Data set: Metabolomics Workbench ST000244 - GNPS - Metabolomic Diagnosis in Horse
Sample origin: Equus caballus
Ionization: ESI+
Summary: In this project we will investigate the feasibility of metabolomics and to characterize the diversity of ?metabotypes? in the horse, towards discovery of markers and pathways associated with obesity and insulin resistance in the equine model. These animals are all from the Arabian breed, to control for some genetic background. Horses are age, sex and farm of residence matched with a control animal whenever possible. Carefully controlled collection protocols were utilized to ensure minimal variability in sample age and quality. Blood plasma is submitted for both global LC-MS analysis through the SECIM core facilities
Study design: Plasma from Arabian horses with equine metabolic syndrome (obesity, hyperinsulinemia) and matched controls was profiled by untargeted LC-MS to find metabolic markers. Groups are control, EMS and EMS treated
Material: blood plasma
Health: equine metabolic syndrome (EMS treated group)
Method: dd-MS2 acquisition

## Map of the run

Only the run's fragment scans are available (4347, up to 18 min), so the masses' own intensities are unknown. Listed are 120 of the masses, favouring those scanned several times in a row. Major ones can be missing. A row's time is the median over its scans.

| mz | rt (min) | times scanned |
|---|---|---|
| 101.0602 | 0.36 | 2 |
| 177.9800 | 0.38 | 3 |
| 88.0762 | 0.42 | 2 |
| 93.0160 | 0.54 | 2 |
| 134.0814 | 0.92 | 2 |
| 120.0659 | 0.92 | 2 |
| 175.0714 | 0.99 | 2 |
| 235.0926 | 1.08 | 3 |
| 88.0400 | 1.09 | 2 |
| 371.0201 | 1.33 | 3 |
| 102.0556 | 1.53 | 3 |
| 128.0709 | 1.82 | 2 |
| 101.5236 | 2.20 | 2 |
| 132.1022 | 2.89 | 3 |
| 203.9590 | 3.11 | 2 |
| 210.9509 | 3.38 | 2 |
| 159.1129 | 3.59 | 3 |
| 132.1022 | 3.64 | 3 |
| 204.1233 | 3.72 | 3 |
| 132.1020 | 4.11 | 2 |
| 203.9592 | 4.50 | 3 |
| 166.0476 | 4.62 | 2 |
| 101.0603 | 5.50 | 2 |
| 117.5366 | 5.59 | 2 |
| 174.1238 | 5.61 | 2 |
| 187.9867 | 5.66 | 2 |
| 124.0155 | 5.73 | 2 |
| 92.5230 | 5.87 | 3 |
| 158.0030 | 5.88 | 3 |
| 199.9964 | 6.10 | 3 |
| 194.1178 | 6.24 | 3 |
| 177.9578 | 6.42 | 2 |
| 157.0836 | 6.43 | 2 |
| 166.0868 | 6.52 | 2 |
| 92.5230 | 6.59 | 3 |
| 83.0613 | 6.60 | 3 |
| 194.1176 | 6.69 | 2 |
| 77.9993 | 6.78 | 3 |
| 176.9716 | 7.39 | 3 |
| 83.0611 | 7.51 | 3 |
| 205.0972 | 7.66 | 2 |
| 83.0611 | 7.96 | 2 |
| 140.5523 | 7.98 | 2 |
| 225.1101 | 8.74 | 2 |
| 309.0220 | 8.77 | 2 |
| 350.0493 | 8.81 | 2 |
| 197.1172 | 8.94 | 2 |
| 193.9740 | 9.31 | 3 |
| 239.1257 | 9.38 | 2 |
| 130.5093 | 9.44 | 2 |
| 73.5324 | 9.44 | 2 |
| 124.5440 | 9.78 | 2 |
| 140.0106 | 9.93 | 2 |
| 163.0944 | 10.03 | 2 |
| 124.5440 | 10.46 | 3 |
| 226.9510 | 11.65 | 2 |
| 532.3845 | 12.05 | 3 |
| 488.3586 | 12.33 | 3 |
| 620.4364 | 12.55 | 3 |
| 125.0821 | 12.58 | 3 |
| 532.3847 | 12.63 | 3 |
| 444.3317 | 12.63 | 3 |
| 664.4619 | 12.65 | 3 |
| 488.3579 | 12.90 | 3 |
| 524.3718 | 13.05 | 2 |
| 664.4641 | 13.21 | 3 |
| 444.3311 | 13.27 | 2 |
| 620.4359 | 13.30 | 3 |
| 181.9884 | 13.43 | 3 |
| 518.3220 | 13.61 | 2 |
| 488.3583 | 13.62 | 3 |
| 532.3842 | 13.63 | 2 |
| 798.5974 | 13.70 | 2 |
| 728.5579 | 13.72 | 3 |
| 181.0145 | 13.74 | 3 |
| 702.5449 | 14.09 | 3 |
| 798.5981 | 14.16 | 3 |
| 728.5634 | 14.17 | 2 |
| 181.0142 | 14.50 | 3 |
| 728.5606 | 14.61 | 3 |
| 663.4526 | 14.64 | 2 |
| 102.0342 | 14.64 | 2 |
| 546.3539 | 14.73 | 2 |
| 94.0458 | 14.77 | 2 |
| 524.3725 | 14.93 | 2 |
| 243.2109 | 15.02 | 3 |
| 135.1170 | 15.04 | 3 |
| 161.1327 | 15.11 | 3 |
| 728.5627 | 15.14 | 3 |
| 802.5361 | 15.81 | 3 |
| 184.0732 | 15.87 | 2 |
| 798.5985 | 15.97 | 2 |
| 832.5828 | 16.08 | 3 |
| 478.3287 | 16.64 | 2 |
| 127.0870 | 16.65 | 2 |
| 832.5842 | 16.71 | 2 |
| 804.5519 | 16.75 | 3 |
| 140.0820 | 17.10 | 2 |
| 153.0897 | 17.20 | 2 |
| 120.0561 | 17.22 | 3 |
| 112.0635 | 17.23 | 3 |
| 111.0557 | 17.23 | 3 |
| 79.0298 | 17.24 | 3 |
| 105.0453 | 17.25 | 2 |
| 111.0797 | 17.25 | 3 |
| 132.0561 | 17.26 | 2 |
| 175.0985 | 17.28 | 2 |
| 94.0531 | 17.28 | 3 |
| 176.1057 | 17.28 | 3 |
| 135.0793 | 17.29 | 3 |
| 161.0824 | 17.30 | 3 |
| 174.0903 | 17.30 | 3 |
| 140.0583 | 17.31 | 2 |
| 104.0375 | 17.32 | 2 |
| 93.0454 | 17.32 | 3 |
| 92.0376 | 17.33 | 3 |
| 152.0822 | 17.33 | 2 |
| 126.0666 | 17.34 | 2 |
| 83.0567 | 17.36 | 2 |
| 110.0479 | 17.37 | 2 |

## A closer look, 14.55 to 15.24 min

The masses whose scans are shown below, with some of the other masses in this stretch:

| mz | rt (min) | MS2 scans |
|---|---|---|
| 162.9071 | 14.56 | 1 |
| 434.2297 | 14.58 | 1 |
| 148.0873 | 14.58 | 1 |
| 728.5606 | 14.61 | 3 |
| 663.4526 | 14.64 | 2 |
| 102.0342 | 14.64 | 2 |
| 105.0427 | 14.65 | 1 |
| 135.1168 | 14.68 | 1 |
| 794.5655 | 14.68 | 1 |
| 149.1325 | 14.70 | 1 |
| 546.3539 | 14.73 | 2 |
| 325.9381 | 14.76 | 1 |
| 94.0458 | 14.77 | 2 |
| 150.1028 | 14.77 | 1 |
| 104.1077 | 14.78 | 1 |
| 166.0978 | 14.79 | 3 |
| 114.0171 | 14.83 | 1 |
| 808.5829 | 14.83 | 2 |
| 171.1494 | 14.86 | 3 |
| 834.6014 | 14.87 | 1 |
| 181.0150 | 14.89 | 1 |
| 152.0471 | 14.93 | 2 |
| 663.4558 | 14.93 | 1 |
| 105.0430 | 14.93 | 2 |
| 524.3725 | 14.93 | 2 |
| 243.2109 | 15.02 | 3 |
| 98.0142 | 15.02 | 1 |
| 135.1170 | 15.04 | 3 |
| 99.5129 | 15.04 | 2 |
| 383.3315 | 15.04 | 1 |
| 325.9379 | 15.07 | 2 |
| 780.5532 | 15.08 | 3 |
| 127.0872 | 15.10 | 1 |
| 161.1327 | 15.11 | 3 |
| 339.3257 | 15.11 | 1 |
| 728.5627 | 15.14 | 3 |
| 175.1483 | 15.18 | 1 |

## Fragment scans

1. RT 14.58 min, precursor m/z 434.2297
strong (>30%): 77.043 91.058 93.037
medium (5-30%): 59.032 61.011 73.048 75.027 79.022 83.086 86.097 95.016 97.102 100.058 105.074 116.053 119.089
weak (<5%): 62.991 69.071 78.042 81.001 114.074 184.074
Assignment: Small ions: 97.102 C7H13+, 86.097 C5H12N+, 83.086 C6H11+.

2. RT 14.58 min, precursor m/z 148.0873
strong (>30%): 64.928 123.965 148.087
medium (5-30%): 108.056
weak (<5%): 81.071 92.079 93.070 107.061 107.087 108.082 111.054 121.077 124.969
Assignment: Ion formula C8H10N3+; adduct and structure open. This ion alone may not settle the call. Much of the strong signal is not assigned to this ion.

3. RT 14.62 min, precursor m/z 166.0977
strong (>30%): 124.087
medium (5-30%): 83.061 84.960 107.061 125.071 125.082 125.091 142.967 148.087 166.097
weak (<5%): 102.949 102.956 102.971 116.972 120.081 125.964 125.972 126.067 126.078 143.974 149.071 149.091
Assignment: Likely formula C8H11N3O ([M+H]+, ion C8H12N3O+).
Possible structures for C8H11N3O [M+H]+ (probability): N-(2,5-dimethylpyrimidin-4-yl)acetamide, CC(=O)Nc1nc(C)ncc1C (in silico): 9% | CC(=O)Nc1cnc(C)nc1C (in silico): 4% | CC(=O)Nc1nc(C)cnc1C (in silico): 4% | not listed: 83%
Peak formulas, by exact mass: 83.061 C4H7N2+ (C4H5NO lost) | 107.061 C6H7N2+ (C2H5NO lost) | 124.087 C6H10N3+ (C2H2O lost) | 125.071 C6H9N2O+ (C2H3N lost) | 148.087 C8H10N3+ (H2O lost) | 166.097 C8H12N3O+ (precursor)

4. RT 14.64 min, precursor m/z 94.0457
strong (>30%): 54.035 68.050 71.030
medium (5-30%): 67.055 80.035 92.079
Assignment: Unknown.

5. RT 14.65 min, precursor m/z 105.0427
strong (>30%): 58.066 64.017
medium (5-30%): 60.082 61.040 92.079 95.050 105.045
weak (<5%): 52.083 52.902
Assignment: Not annotated.

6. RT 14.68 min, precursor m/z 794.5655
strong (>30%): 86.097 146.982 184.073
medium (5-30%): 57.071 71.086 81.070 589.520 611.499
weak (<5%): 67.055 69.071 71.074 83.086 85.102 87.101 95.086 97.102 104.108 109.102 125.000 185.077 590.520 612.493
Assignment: Ion formula probably C45H81NO8P+.
Peak formulas, by exact mass: 57.071 C4H9+ | 71.086 C5H11+ | 81.070 C6H9+ | 83.086 C6H11+ | 86.097 C5H12N+ | 95.086 C7H11+ | 125.000 C2H6O4P+ | 184.073 C5H15NO4P+ | 589.520 C38H69O4+

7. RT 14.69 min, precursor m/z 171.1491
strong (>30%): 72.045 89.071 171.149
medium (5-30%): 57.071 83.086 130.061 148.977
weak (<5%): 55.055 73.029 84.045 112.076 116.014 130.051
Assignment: Likely formula C9H18N2O ([M+H]+, ion C9H19N2O+).
Possible structures for C9H18N2O [M+H]+ (probability): 3-Cyclohexyl-1,1-dimethylurea, CN(C)C(=O)NC1CCCCC1: 27% | not listed: 73%
Peak formulas, by exact mass: 55.055 C4H7+ | 57.071 C4H9+ | 72.045 C3H6NO+ (C6H13N lost) | 83.086 C6H11+ (C3H8N2O lost) | 84.045 C4H6NO+ (C5H13N lost) | 89.071 C3H9N2O+ (C6H10 lost) | 112.076 C6H10NO+ (C3H9N lost) | 171.149 C9H19N2O+ (precursor)

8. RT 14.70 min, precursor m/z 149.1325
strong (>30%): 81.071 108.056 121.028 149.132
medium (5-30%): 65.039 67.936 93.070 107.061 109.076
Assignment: Ion formula probably C11H17+. The call may need more than this one scan.

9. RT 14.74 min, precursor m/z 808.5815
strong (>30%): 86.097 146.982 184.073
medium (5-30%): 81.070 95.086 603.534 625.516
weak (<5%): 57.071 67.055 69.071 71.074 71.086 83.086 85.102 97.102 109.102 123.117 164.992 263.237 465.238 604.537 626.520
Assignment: Likely formula C44H84NO8P ([M+Na]+, ion C44H84NNaO8P+). Class: Glycerophospholipids.
Peak formulas, by exact mass: 57.071 C4H9+ | 71.086 C5H11+ | 81.070 C6H9+ | 86.097 C5H12N+ | 95.086 C7H11+ | 109.102 C8H13+ | 146.982 C2H5NaO4P+

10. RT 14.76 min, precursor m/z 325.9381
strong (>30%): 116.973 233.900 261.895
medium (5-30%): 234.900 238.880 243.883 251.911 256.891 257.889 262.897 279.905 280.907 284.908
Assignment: Likely inorganic or metal-containing ion.

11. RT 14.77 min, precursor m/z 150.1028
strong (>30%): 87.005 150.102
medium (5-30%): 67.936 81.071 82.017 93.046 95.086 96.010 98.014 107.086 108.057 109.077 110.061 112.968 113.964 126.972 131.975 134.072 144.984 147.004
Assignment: Ion formula probably C8H12N3+. The call may need more than this one scan.

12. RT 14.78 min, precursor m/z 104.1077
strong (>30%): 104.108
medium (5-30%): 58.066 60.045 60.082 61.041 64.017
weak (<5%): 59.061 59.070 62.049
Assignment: Ion formula C5H14NO+; adduct and structure open. Class: Organonitrogen compounds. Possibly formed in the source.
Peak formulas, by exact mass: 58.066 C3H8N+ (C2H6O lost) | 60.045 C2H6NO+ (C3H8 lost) | 60.082 C3H10N+ (C2H4O lost) | 104.108 C5H14NO+ (precursor)

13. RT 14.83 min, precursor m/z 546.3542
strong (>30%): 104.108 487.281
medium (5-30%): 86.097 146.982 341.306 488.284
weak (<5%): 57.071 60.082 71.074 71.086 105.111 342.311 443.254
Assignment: Likely formula C26H54NO7P ([M+Na]+, ion C26H54NNaO7P+). Class: Glycerophospholipids.
Peak formulas, by exact mass: 86.097 C5H12N+ | 104.108 C5H14NO+ | 146.982 C2H5NaO4P+ | 341.306 C21H41O3+ | 487.281 C23H45NaO7P+ (C3H9N lost)

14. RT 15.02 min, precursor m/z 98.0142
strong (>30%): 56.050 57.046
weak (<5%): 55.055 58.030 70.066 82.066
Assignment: Unknown.

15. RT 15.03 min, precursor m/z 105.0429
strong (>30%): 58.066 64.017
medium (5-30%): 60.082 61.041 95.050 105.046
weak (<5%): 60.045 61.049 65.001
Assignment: No annotation.

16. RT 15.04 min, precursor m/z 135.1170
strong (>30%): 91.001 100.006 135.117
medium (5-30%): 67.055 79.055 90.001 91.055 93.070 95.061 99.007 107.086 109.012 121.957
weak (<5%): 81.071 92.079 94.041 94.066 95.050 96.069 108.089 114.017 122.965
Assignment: Ion formula probably C10H15+. Much of the strong signal is not assigned to this ion.

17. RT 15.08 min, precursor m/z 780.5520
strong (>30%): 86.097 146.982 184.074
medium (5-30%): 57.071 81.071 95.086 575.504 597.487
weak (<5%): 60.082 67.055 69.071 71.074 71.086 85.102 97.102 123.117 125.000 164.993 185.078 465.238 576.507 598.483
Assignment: Ion formula probably C44H79NO8P+. Class: Glycerophospholipids.
Peak formulas, by exact mass: 57.071 C4H9+ | 81.071 C6H9+ | 86.097 C5H12N+ | 95.086 C7H11+ | 184.074 C5H15NO4P+ | 575.504 C37H67O4+

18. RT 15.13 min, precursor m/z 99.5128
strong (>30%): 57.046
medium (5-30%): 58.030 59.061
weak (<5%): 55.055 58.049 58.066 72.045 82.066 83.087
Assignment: Not annotated.

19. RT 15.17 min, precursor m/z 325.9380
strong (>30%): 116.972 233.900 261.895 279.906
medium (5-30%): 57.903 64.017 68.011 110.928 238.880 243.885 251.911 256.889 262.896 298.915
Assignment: Likely inorganic or metal-containing ion.

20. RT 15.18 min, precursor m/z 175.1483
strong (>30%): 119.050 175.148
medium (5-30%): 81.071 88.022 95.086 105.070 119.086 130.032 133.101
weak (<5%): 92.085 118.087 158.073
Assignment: Ion formula probably C13H19+.

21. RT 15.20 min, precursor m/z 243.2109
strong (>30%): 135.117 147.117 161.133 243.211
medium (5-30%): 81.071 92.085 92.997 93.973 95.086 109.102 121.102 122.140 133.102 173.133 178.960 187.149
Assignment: Ion formula probably C18H27+. The call may need more than this one scan.
Peak formulas, by exact mass: 81.071 C6H9+ | 95.086 C7H11+ | 109.102 C8H13+ | 121.102 C9H13+ | 133.102 C10H13+ | 135.117 C10H15+ | 147.117 C11H15+ (C7H12 lost) | 161.133 C12H17+ (C6H10 lost) | 173.133 C13H17+ (C5H10 lost) | 187.149 C14H19+ (C4H8 lost) | 243.211 C18H27+ (precursor)

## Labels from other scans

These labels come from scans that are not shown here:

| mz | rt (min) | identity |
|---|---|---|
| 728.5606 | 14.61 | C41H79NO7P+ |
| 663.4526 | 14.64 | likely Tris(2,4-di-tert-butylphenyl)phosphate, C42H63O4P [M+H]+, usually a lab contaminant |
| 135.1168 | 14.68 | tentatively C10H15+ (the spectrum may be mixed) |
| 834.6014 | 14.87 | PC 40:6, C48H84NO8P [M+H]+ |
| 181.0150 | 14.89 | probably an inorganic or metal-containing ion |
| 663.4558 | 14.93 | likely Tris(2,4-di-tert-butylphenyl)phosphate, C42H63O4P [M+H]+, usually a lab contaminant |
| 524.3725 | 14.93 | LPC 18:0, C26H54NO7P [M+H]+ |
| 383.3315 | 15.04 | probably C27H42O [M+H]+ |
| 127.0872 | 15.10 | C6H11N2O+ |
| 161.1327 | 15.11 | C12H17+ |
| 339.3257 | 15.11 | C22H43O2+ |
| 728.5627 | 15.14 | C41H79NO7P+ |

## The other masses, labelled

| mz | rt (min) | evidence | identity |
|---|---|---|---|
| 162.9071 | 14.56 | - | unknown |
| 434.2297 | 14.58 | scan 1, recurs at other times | unknown (perhaps background, or a peak's tail) |
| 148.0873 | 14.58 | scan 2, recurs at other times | probably C8H10N3+ (the spectrum may be mixed) (perhaps background, or a peak's tail) |
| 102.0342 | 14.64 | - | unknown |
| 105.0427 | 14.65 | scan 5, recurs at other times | unknown (perhaps background, or a peak's tail) |
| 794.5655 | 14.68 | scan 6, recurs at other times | tentatively C45H81NO8P+ (perhaps background, or a peak's tail) |
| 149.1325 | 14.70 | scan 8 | tentatively C11H17+ |
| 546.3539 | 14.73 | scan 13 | probably C26H54NO7P [M+Na]+ |
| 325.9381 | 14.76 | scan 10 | probably an inorganic or metal-containing ion |
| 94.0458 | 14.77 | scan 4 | unknown |
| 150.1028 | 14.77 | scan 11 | tentatively C8H12N3+ |
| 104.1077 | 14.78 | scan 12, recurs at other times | C5H14NO+ (perhaps background, or a peak's tail) |
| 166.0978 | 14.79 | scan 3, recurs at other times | probably C8H11N3O [M+H]+ (perhaps background, or a peak's tail) |
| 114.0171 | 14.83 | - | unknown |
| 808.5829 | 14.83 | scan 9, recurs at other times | probably C44H84NO8P [M+Na]+ (perhaps background, or a peak's tail) |
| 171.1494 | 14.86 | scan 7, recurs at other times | probably C9H18N2O [M+H]+ (perhaps background, or a peak's tail) |
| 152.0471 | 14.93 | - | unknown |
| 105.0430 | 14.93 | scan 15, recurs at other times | unknown (perhaps background, or a peak's tail) |
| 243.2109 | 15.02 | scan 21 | tentatively C18H27+ |
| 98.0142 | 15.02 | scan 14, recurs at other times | unknown (perhaps background, or a peak's tail) |
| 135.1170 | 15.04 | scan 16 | tentatively C10H15+ (the spectrum may be mixed) |
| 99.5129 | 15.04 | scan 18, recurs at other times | unknown (perhaps background, or a peak's tail) |
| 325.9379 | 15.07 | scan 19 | probably an inorganic or metal-containing ion |
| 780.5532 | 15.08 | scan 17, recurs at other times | tentatively C44H79NO8P+ (perhaps background, or a peak's tail) |
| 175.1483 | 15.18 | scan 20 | tentatively C13H19+ |